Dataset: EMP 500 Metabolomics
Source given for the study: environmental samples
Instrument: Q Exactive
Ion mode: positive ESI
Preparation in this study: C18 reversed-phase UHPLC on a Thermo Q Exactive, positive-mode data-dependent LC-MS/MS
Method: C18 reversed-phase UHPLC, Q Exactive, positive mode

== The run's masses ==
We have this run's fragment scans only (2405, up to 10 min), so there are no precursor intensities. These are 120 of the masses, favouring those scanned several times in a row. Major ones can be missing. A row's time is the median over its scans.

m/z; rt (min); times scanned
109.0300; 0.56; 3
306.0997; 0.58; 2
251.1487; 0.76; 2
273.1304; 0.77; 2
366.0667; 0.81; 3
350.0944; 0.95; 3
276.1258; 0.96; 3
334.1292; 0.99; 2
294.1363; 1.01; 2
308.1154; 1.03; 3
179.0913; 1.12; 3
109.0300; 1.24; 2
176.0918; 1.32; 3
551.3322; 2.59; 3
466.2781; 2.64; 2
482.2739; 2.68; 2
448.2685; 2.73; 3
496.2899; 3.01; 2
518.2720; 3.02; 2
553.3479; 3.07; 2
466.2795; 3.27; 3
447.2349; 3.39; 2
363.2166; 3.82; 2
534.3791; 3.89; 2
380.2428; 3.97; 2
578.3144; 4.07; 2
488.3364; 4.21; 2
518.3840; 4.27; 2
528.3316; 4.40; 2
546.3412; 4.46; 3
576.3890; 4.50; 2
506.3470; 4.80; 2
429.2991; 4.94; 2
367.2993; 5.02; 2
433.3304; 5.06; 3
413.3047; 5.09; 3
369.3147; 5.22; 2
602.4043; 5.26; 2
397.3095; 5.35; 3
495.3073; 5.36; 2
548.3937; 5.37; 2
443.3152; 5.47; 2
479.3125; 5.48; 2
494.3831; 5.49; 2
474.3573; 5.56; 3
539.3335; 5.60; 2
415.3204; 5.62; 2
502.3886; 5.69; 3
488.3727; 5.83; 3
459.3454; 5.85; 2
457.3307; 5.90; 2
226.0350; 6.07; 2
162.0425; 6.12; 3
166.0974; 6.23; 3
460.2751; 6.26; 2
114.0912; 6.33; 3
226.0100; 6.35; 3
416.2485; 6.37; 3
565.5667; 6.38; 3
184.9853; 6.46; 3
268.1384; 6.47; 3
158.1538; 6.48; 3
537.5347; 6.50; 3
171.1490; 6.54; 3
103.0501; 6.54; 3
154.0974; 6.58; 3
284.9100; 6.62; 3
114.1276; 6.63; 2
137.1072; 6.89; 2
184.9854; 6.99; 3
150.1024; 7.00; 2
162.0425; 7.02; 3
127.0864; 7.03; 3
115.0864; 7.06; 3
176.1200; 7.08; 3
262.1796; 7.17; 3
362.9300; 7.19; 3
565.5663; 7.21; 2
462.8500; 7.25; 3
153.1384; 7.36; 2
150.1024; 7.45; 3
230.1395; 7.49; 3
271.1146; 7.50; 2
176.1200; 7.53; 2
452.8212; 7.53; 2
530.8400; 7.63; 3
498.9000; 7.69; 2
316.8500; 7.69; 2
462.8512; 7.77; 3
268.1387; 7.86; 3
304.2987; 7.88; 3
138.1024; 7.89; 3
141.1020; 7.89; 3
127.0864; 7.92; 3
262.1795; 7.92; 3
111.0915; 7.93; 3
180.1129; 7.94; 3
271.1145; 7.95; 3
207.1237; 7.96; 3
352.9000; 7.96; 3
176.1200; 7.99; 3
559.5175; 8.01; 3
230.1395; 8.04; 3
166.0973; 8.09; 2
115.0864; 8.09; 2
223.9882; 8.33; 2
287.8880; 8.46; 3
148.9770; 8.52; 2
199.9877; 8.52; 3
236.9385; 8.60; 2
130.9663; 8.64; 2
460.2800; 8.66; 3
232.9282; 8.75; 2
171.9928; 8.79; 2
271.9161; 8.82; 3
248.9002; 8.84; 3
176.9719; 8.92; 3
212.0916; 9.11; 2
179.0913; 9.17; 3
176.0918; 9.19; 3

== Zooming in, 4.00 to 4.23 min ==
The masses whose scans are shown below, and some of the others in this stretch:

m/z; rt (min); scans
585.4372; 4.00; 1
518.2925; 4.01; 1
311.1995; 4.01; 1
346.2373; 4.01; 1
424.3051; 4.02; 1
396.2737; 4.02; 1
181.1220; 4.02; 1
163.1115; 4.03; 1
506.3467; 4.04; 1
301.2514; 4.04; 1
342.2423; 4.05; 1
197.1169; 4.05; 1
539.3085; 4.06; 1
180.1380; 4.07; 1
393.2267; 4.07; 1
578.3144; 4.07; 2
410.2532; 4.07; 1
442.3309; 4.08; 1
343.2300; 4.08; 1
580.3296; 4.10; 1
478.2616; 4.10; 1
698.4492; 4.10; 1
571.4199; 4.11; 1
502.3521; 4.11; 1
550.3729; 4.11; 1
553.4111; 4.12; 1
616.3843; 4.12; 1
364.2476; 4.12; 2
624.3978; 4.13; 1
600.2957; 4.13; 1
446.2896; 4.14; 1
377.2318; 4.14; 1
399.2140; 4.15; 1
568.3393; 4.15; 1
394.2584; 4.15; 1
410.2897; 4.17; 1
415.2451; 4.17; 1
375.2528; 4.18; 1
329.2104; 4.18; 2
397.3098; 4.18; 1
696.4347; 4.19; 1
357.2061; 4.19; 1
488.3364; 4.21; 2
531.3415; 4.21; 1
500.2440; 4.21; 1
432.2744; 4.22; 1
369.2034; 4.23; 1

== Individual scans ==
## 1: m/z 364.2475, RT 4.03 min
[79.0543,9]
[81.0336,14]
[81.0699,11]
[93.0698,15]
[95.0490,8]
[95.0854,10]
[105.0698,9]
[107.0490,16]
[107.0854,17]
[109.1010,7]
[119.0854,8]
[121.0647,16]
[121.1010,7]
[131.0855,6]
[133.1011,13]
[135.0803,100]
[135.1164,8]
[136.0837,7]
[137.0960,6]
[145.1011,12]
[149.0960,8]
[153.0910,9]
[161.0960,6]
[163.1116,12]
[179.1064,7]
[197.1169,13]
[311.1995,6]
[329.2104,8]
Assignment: Ion formula C21H34NO4+; adduct and structure open.
Peaks: 329.2104 = C21H29O3+ loss of H2O + NH3; 311.1995 = C21H27O2+ loss of 2 H2O + NH3; 197.1169 = C11H17O3+; 179.1064 = C11H15O2+; 163.1116 = C11H15O+; 161.0960 = C11H13O+; 153.0910 = C9H13O2+; 149.0960 = C10H13O+; 145.1011 = C11H13+; 137.0960 = C9H13O+; 135.1164 = C10H15+; 135.0803 = C9H11O+; 133.1011 = C10H13+; 131.0855 = C10H11+; 121.1010 = C9H13+; 121.0647 = C8H9O+; 119.0854 = C9H11+; 109.1010 = C8H13+; 107.0854 = C8H11+; 107.0490 = C7H7O+; 105.0698 = C8H9+; 95.0854 = C7H11+; 95.0490 = C6H7O+; 93.0698 = C7H9+; 81.0699 = C6H9+; 81.0336 = C5H5O+; 79.0543 = C6H7+

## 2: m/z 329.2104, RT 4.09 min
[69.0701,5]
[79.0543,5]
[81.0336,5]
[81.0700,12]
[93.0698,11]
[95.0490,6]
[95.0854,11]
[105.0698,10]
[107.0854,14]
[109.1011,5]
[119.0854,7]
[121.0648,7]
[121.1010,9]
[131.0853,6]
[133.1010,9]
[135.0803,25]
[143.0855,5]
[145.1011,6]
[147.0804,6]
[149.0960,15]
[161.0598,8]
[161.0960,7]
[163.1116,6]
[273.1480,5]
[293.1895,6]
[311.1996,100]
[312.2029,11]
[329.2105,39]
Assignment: Ion formula C21H29O3+; adduct and structure open.
Peaks: 329.2105 = C21H29O3+ precursor; 311.1996 = C21H27O2+ loss of H2O; 293.1895 = C21H25O+ loss of 2 H2O; 273.1480 = C17H21O3+ loss of C4H8; 163.1116 = C11H15O+; 161.0960 = C11H13O+; 161.0598 = C10H9O2+; 149.0960 = C10H13O+; 147.0804 = C10H11O+; 145.1011 = C11H13+; 143.0855 = C11H11+; 135.0803 = C9H11O+; 133.1010 = C10H13+; 131.0853 = C10H11+; 121.1010 = C9H13+; 121.0648 = C8H9O+; 119.0854 = C9H11+; 109.1011 = C8H13+; 107.0854 = C8H11+; 105.0698 = C8H9+; 95.0854 = C7H11+; 95.0490 = C6H7O+; 93.0698 = C7H9+; 81.0700 = C6H9+; 81.0336 = C5H5O+; 79.0543 = C6H7+; 69.0701 = C5H9+

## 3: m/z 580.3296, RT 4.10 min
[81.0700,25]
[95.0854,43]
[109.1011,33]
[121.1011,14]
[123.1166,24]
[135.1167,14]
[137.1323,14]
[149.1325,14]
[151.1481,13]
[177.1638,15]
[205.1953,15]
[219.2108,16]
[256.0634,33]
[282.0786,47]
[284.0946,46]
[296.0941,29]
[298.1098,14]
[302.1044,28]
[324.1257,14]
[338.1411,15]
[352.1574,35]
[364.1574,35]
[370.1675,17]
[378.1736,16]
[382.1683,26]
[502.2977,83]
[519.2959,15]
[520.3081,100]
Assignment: Precursor loses C2H4O2 to 520.3081. Tentative formulas, best first: C31H50NO7S+, score 0.70. Under C31H50NO7S+: fragment formulas: 520.3081 C29H46NO5S+, 502.2977 C29H44NO4S+, 382.1683 C19H28NO5S+, 378.1736 C20H28NO4S+, 370.1675 C18H28NO5S+, 364.1574 C19H26NO4S+, 352.1574 C18H26NO4S+, 338.1411 C17H24NO4S+, 324.1257 C16H22NO4S+, 302.1044 C13H20NO5S+, 298.1098 C14H20NO4S+, 296.0941 C14H18NO4S+, 284.0946 C13H18NO4S+, 282.0786 C13H16NO4S+, 256.0634 C11H14NO4S+, 219.2108 C16H27+, 205.1953 C15H25+, 177.1638 C13H21+, 151.1481 C11H19+, 149.1325 C11H17+, 137.1323 C10H17+, 135.1167 C10H15+, 123.1166 C9H15+, 121.1011 C9H13+, 109.1011 C8H13+, 95.0854 C7H11+, 81.0700 C6H9+. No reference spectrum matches.

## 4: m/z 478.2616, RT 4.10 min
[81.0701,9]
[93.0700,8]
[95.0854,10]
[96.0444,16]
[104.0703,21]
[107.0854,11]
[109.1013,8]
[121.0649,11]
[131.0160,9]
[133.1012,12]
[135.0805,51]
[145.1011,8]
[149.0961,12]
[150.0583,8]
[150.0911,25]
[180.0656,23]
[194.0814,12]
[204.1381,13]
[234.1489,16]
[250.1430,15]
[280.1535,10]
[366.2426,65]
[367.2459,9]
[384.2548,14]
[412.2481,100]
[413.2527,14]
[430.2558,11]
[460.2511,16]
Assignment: Ion formula C26H40NO5S+; adduct and structure open.
Peaks: 460.2511 = C26H38NO4S+ loss of H2O; 412.2481 = C25H34NO4+; 366.2426 = C24H32NO2+; 280.1535 = C15H22NO4+; 250.1430 = C14H20NO3+; 234.1489 = C14H20NO2+; 204.1381 = C13H18NO+; 194.0814 = C10H12NO3+; 180.0656 = C9H10NO3+; 150.0911 = C9H12NO+; 150.0583 = C5H12NO2S+; 149.0961 = C10H13O+; 145.1011 = C11H13+; 135.0805 = C9H11O+; 133.1012 = C10H13+; 131.0160 = C5H7O2S+; 121.0649 = C8H9O+; 109.1013 = C8H13+; 107.0854 = C8H11+; 104.0703 = C4H10NO2+; 96.0444 = C5H6NO+; 95.0854 = C7H11+; 93.0700 = C7H9+; 81.0701 = C6H9+

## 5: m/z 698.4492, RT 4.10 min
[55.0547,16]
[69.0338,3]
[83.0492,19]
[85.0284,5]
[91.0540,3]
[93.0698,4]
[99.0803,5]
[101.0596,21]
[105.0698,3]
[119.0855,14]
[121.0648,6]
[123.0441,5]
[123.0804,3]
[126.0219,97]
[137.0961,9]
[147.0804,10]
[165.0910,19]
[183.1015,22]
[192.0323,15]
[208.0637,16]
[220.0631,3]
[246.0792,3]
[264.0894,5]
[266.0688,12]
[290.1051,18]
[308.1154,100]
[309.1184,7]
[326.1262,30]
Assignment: By mass alone: 137.0961 C9H13O+, 121.0648 C8H9O+, 119.0855 C9H11+, 101.0596 C5H9O2+, 83.0492 C5H7O+, 55.0547 C4H7+. No confident formula. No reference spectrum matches.

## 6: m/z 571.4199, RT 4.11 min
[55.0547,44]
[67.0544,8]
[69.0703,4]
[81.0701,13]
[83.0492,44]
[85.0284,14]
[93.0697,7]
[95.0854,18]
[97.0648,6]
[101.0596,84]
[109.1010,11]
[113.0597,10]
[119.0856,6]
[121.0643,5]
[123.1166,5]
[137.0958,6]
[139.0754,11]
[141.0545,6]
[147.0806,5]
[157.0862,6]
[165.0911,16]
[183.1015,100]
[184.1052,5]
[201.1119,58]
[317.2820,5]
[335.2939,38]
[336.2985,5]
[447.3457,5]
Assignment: Tentative formulas, best first: C32H59O8+, score 0.83. If right, neutral C32H58O8, [M+H]+. Under C32H59O8+: fragments: 335.2939 C22H39O2+, 201.1119 C10H17O4+, 183.1015 C10H15O3+, 165.0911 C10H13O2+, 157.0862 C8H13O3+, 147.0806 C10H11O+, 141.0545 C7H9O3+, 139.0754 C8H11O2+, 137.0958 C9H13O+, 123.1166 C9H15+, 121.0643 C8H9O+, 119.0856 C9H11+, 113.0597 C6H9O2+, 109.1010 C8H13+, 101.0596 C5H9O2+, 97.0648 C6H9O+, 95.0854 C7H11+, 93.0697 C7H9+, 85.0284 C4H5O2+, 83.0492 C5H7O+, 81.0701 C6H9+, 69.0703 C5H9+, 67.0544 C5H7+, 55.0547 C4H7+. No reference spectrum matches.

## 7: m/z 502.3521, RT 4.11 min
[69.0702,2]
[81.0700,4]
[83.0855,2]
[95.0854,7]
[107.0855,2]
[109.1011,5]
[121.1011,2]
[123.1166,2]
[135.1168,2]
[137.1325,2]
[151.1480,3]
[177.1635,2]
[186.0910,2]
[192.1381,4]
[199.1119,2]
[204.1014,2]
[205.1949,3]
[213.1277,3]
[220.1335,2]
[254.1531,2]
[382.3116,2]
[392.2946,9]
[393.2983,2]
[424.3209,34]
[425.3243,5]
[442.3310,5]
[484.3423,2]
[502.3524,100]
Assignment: Ion formula C30H48NO5+; adduct and structure open.
Peaks: 502.3524 = C30H48NO5+ precursor; 484.3423 = C30H46NO4+ loss of H2O; 442.3310 = C28H44NO3+ loss of C2H4O2; 424.3209 = C28H42NO2+ loss of C2H6O3; 392.2946 = C27H38NO+; 382.3116 = C26H40NO+; 254.1531 = C17H20NO+; 220.1335 = C13H18NO2+; 213.1277 = C15H17O+; 205.1949 = C15H25+; 204.1014 = C12H14NO2+; 199.1119 = C14H15O+; 192.1381 = C12H18NO+; 186.0910 = C12H12NO+; 177.1635 = C13H21+; 151.1480 = C11H19+; 137.1325 = C10H17+; 135.1168 = C10H15+; 123.1166 = C9H15+; 121.1011 = C9H13+; 109.1011 = C8H13+; 107.0855 = C8H11+; 95.0854 = C7H11+; 83.0855 = C6H11+; 81.0700 = C6H9+; 69.0702 = C5H9+

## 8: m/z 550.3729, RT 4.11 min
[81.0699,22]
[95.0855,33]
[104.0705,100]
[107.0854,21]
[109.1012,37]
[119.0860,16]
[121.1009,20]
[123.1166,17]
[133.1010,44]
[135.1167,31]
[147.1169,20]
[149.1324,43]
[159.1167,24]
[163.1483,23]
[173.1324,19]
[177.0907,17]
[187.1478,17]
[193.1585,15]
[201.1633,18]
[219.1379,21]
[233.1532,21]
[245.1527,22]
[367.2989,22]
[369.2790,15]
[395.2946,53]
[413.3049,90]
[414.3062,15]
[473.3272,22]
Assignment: Ion formula C31H52NO7+; adduct and structure open.
Peaks: 473.3272 = C29H45O5+ loss of C2H7NO2; 413.3049 = C27H41O3+; 369.2790 = C25H37O2+; 367.2989 = C26H39O+; 245.1527 = C16H21O2+; 233.1532 = C15H21O2+; 219.1379 = C14H19O2+; 201.1633 = C15H21+; 193.1585 = C13H21O+; 187.1478 = C14H19+; 177.0907 = C11H13O2+; 173.1324 = C13H17+; 163.1483 = C12H19+; 159.1167 = C12H15+; 149.1324 = C11H17+; 147.1169 = C11H15+; 135.1167 = C10H15+; 133.1010 = C10H13+; 123.1166 = C9H15+; 121.1009 = C9H13+; 119.0860 = C9H11+; 109.1012 = C8H13+; 107.0854 = C8H11+; 95.0855 = C7H11+; 81.0699 = C6H9+

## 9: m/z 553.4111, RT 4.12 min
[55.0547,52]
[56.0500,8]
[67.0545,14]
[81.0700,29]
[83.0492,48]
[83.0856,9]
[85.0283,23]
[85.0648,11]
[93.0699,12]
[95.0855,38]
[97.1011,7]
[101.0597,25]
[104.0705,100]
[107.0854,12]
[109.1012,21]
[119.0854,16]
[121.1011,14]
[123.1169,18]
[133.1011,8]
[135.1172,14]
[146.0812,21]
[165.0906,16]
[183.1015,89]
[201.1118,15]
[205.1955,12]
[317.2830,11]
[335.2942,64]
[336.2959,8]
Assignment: By mass alone: 146.0812 C6H12NO3+, 135.1172 C10H15+, 133.1011 C10H13+, 123.1169 C9H15+, 121.1011 C9H13+, 119.0854 C9H11+, 109.1012 C8H13+, 107.0854 C8H11+, 104.0705 C4H10NO2+, 101.0597 C5H9O2+, 97.1011 C7H13+, 95.0855 C7H11+, 93.0699 C7H9+, 85.0648 C5H9O+, 85.0283 C4H5O2+, 83.0856 C6H11+, 83.0492 C5H7O+, 81.0700 C6H9+, 67.0545 C5H7+, 56.0500 C3H6N+, 55.0547 C4H7+. No confident formula. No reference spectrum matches.

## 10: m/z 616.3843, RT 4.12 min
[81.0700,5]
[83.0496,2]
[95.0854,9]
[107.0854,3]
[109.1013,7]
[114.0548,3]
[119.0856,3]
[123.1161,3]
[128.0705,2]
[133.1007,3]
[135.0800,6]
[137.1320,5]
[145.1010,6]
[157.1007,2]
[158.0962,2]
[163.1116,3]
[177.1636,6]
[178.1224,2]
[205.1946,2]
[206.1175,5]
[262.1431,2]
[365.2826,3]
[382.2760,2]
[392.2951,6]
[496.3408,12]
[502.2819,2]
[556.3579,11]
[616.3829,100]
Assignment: By mass alone: 158.0962 C11H12N+, 157.1007 C12H13+, 145.1010 C11H13+, 137.1320 C10H17+, 133.1007 C10H13+, 128.0705 C6H10NO2+, 123.1161 C9H15+, 119.0856 C9H11+, 114.0548 C5H8NO2+, 109.1013 C8H13+, 107.0854 C8H11+, 95.0854 C7H11+, 83.0496 C5H7O+, 81.0700 C6H9+. No confident formula. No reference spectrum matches.

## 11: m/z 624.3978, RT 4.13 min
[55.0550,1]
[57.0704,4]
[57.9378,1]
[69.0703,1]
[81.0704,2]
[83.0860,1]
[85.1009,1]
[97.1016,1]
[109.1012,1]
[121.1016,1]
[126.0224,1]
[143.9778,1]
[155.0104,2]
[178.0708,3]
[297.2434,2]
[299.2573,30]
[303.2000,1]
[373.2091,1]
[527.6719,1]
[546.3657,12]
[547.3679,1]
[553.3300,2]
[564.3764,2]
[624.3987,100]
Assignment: By mass alone: 109.1012 C8H13+, 81.0704 C6H9+, 57.0704 C4H9+. No confident formula. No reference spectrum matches.

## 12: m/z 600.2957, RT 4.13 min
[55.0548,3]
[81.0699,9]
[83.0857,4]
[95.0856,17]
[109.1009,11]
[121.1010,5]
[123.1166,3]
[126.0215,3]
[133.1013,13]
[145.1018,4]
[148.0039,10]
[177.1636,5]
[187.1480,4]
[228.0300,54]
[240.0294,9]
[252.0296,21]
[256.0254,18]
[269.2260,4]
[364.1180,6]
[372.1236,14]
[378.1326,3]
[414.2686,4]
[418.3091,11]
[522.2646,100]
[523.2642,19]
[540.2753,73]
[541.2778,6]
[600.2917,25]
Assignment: Likely formula C31H47NO7S ([M+Na]+, ion C31H47NNaO7S+).
Peaks: 600.2917 = C31H47NNaO7S+ precursor; 540.2753 = C29H43NNaO5S+ loss of C2H4O2; 523.2642 = C29H40NaO7+ loss of C2H7NS; 414.2686 = C22H40NO4S+; 372.1236 = C18H23NNaO4S+; 364.1180 = C16H23NNaO5S+; 256.0254 = C8H11NNaO5S+; 177.1636 = C13H21+; 133.1013 = C10H13+; 121.1010 = C9H13+; 109.1009 = C8H13+; 95.0856 = C7H11+; 83.0857 = C6H11+; 81.0699 = C6H9+

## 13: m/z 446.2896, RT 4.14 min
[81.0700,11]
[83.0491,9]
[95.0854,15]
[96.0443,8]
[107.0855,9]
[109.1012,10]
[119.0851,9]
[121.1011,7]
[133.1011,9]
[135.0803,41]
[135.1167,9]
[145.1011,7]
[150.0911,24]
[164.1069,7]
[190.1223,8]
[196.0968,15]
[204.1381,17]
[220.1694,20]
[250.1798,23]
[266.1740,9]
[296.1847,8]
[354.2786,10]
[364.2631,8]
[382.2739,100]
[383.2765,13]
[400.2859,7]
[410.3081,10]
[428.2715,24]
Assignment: Likely formula C26H39NO5 ([M+H]+, ion C26H40NO5+).
Peaks: 400.2859 = C25H38NO3+ loss of CH2O2; 382.2739 = C25H36NO2+ loss of CH2O2 + H2O; 364.2631 = C25H34NO+; 354.2786 = C24H36NO+ loss of C2H4O4; 296.1847 = C16H26NO4+; 266.1740 = C15H24NO3+; 250.1798 = C15H24NO2+; 220.1694 = C14H22NO+; 204.1381 = C13H18NO+; 196.0968 = C10H14NO3+; 190.1223 = C12H16NO+; 164.1069 = C10H14NO+; 150.0911 = C9H12NO+; 145.1011 = C11H13+; 135.1167 = C10H15+; 135.0803 = C9H11O+; 133.1011 = C10H13+; 121.1011 = C9H13+; 119.0851 = C9H11+; 109.1012 = C8H13+; 107.0855 = C8H11+; 96.0443 = C5H6NO+; 95.0854 = C7H11+; 83.0491 = C5H7O+; 81.0700 = C6H9+

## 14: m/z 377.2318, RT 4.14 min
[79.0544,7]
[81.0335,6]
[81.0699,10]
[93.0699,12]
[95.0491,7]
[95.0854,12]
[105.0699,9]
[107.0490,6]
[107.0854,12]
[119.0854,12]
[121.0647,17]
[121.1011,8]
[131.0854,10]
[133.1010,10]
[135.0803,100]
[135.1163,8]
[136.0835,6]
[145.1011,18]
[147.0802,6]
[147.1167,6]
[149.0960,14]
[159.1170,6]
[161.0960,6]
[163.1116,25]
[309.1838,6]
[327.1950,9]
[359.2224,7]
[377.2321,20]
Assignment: Ion formula C22H33O5+; adduct and structure open.
Peaks: 377.2321 = C22H33O5+ precursor; 359.2224 = C22H31O4+ loss of H2O; 327.1950 = C21H27O3+; 309.1838 = C21H25O2+; 163.1116 = C11H15O+; 161.0960 = C11H13O+; 159.1170 = C12H15+; 149.0960 = C10H13O+; 147.1167 = C11H15+; 147.0802 = C10H11O+; 145.1011 = C11H13+; 135.1163 = C10H15+; 135.0803 = C9H11O+; 133.1010 = C10H13+; 131.0854 = C10H11+; 121.1011 = C9H13+; 121.0647 = C8H9O+; 119.0854 = C9H11+; 107.0854 = C8H11+; 107.0490 = C7H7O+; 105.0699 = C8H9+; 95.0854 = C7H11+; 95.0491 = C6H7O+; 93.0699 = C7H9+; 81.0699 = C6H9+; 81.0335 = C5H5O+; 79.0544 = C6H7+

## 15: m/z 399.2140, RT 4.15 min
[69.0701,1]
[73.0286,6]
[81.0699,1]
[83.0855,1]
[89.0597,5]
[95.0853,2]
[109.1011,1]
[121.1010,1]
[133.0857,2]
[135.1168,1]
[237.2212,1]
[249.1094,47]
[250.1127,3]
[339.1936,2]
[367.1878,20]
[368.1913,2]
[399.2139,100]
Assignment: Likely formula C22H32O5 ([M+Na]+, ion C22H32NaO5+).
Peaks: 399.2139 = C22H32NaO5+ precursor; 367.1878 = C21H28NaO4+ loss of CH4O; 339.1936 = C20H28NaO3+ loss of C2H4O2; 249.1094 = C12H18NaO4+; 73.0286 = C3H5O2+

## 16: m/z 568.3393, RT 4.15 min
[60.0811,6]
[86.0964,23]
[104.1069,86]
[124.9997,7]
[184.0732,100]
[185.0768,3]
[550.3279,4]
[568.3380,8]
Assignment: [M+H]+ of LPC 22:6, C30H50NO7P (rule-based lipid annotation).
Peaks: 568.3380 = C30H51NO7P+ precursor; 184.0732 = C5H15NO4P+; 124.9997 = C2H6O4P+; 104.1069 = C5H14NO+; 86.0964 = C5H12N+; 60.0811 = C3H10N+

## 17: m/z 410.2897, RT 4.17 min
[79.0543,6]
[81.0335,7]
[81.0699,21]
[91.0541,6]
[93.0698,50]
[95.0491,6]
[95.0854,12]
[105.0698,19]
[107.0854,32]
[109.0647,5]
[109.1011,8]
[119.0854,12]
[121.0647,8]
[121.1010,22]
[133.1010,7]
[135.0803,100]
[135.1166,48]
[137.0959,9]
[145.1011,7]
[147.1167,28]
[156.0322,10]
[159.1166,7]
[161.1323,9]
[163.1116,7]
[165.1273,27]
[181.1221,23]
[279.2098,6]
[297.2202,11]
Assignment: Likely formula C23H36O5 ([M+NH4]+, ion C23H40NO5+).
Peaks: 297.2202 = C21H29O+; 279.2098 = C21H27+; 181.1221 = C11H17O2+; 165.1273 = C11H17O+; 163.1116 = C11H15O+; 161.1323 = C12H17+; 159.1166 = C12H15+; 147.1167 = C11H15+; 145.1011 = C11H13+; 137.0959 = C9H13O+; 135.1166 = C10H15+; 135.0803 = C9H11O+; 133.1010 = C10H13+; 121.1010 = C9H13+; 121.0647 = C8H9O+; 119.0854 = C9H11+; 109.1011 = C8H13+; 109.0647 = C7H9O+; 107.0854 = C8H11+; 105.0698 = C8H9+; 95.0854 = C7H11+; 95.0491 = C6H7O+; 93.0698 = C7H9+; 91.0541 = C7H7+; 81.0699 = C6H9+; 81.0335 = C5H5O+; 79.0543 = C6H7+

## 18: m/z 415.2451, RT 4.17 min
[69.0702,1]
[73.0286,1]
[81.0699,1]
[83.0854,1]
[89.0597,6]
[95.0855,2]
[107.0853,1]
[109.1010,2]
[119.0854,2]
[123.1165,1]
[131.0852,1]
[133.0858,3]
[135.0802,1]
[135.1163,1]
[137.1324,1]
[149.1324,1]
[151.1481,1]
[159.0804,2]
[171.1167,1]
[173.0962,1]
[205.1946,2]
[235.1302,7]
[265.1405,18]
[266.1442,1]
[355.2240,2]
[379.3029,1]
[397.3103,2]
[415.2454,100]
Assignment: Comes out with scan 17, and the two masses fit one molecule, C23H36O5, as [M+NH4]+ there and [M+Na]+ here. So this ion is probably C23H36NaO5+.
Peaks: 415.2454 = C23H36NaO5+ precursor; 355.2240 = C21H32NaO3+ loss of C2H4O2; 265.1405 = C13H22NaO4+; 235.1302 = C12H20NaO3+; 205.1946 = C15H25+; 173.0962 = C12H13O+; 171.1167 = C13H15+; 159.0804 = C11H11O+; 151.1481 = C11H19+; 135.0802 = C9H11O+; 119.0854 = C9H11+; 109.1010 = C8H13+; 107.0853 = C8H11+; 95.0855 = C7H11+; 81.0699 = C6H9+; 73.0286 = C3H5O2+; 69.0702 = C5H9+

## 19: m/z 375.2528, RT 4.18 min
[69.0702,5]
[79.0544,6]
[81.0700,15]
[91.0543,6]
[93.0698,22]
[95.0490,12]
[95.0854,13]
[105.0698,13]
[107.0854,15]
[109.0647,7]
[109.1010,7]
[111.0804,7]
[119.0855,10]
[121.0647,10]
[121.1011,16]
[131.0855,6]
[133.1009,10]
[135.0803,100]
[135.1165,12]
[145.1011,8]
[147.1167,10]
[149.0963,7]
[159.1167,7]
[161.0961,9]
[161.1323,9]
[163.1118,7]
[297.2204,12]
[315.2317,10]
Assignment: Appears at about the same time as scan 17, and the two masses fit one molecule, C23H36O5, as [M+NH4]+ there and [M+H-H2O]+ here. That would make the ion C23H35O4+.
Peaks: 315.2317 = C21H31O2+ loss of C2H4O2; 297.2204 = C21H29O+ loss of C2H6O3; 163.1118 = C11H15O+; 161.1323 = C12H17+; 161.0961 = C11H13O+; 159.1167 = C12H15+; 149.0963 = C10H13O+; 147.1167 = C11H15+; 145.1011 = C11H13+; 135.1165 = C10H15+; 135.0803 = C9H11O+; 133.1009 = C10H13+; 131.0855 = C10H11+; 121.1011 = C9H13+; 121.0647 = C8H9O+; 119.0855 = C9H11+; 111.0804 = C7H11O+; 109.1010 = C8H13+; 109.0647 = C7H9O+; 107.0854 = C8H11+; 105.0698 = C8H9+; 95.0854 = C7H11+; 95.0490 = C6H7O+; 93.0698 = C7H9+; 91.0543 = C7H7+; 81.0700 = C6H9+; 79.0544 = C6H7+; 69.0702 = C5H9+

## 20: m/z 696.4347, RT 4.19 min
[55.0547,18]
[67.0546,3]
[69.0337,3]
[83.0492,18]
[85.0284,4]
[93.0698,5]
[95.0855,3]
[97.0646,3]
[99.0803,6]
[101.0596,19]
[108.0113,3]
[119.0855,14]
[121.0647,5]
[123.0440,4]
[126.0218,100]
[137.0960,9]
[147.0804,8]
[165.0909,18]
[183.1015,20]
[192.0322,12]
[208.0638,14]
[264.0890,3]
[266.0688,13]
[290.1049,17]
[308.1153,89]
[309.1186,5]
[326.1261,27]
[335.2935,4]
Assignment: Ion formula C30H66NO16+; adduct and structure open. This scan alone may not settle the call.

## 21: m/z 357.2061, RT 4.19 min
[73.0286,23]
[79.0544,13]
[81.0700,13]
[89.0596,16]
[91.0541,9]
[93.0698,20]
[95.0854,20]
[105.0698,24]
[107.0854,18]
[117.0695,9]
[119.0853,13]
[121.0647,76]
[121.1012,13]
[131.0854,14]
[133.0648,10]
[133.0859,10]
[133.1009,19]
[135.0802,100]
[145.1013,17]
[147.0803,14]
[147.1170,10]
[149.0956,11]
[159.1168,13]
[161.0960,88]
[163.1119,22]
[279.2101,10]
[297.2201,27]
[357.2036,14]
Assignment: Ion formula C22H29O4+; adduct and structure open.
Peaks: 357.2036 = C22H29O4+ precursor; 279.2101 = C21H27+ loss of CH2O4; 163.1119 = C11H15O+; 161.0960 = C11H13O+; 159.1168 = C12H15+; 149.0956 = C10H13O+; 147.1170 = C11H15+; 147.0803 = C10H11O+; 145.1013 = C11H13+; 135.0802 = C9H11O+; 133.1009 = C10H13+; 133.0648 = C9H9O+; 131.0854 = C10H11+; 121.1012 = C9H13+; 121.0647 = C8H9O+; 119.0853 = C9H11+; 117.0695 = C9H9+; 107.0854 = C8H11+; 105.0698 = C8H9+; 95.0854 = C7H11+; 93.0698 = C7H9+; 91.0541 = C7H7+; 81.0700 = C6H9+; 79.0544 = C6H7+; 73.0286 = C3H5O2+

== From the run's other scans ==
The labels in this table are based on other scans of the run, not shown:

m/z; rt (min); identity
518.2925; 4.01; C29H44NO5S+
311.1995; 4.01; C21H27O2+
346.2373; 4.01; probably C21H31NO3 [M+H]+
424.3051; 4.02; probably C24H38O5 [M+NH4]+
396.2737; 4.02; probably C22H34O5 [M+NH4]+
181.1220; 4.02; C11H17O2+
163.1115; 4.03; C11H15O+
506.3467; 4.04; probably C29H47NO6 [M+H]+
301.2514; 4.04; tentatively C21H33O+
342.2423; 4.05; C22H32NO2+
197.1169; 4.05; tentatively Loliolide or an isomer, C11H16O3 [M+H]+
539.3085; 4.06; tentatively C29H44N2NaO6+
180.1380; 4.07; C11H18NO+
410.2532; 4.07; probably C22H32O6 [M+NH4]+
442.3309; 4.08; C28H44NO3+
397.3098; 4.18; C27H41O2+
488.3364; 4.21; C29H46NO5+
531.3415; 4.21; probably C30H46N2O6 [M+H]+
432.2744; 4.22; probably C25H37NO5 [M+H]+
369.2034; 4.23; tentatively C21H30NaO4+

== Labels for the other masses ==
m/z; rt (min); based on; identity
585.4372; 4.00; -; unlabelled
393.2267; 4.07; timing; probably [M+H]+ of the molecule that gives 410.2532 (C22H32O6)
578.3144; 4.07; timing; probably [M+H]+ of the molecule that gives 600.2957 (C31H47NO7S)
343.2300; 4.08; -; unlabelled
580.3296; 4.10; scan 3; unlabelled
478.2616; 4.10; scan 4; C26H40NO5S+
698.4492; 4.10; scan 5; unlabelled
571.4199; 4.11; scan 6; unlabelled
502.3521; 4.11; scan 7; C30H48NO5+
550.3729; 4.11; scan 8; C31H52NO7+
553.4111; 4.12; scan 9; unlabelled
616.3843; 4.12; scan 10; unlabelled
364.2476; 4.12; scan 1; C21H34NO4+
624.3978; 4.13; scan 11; unlabelled
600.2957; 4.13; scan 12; probably C31H47NO7S [M+Na]+
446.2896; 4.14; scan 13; probably C26H39NO5 [M+H]+
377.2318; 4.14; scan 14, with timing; probably [M+H]+ of the molecule that gives 399.2140 (C22H32O5)
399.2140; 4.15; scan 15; probably C22H32O5 [M+Na]+
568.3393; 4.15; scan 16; LPC 22:6, C30H50NO7P [M+H]+
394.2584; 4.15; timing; probably [M+NH4]+ of the molecule that gives 399.2140 (C22H32O5)
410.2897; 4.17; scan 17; probably C23H36O5 [M+NH4]+
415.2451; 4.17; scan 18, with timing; probably [M+Na]+ of the molecule that gives 410.2897 (C23H36O5)
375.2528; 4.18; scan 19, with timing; probably [M+H-H2O]+ of the molecule that gives 410.2897 (C23H36O5)
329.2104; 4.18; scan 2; C21H29O3+
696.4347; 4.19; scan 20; probably C30H66NO16+
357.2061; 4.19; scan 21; C22H29O4+
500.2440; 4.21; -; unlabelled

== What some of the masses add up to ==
- At 4.07 min, 2 masses probably come from one molecule, C22H32O6: 410.2532 [M+NH4]+ and 393.2267 [M+H]+.
- At 4.13 min, 2 masses probably come from one molecule, C31H47NO7S: 600.2957 [M+Na]+ and 578.3144 [M+H]+.
- At 4.15 min, 3 masses probably come from one molecule, C22H32O5: 399.2140 [M+Na]+, 377.2318 [M+H]+ and 394.2584 [M+NH4]+.
- At 4.17 min, 3 masses probably come from one molecule, C23H36O5: 410.2897 [M+NH4]+, 415.2451 [M+Na]+ and 375.2528 [M+H-H2O]+.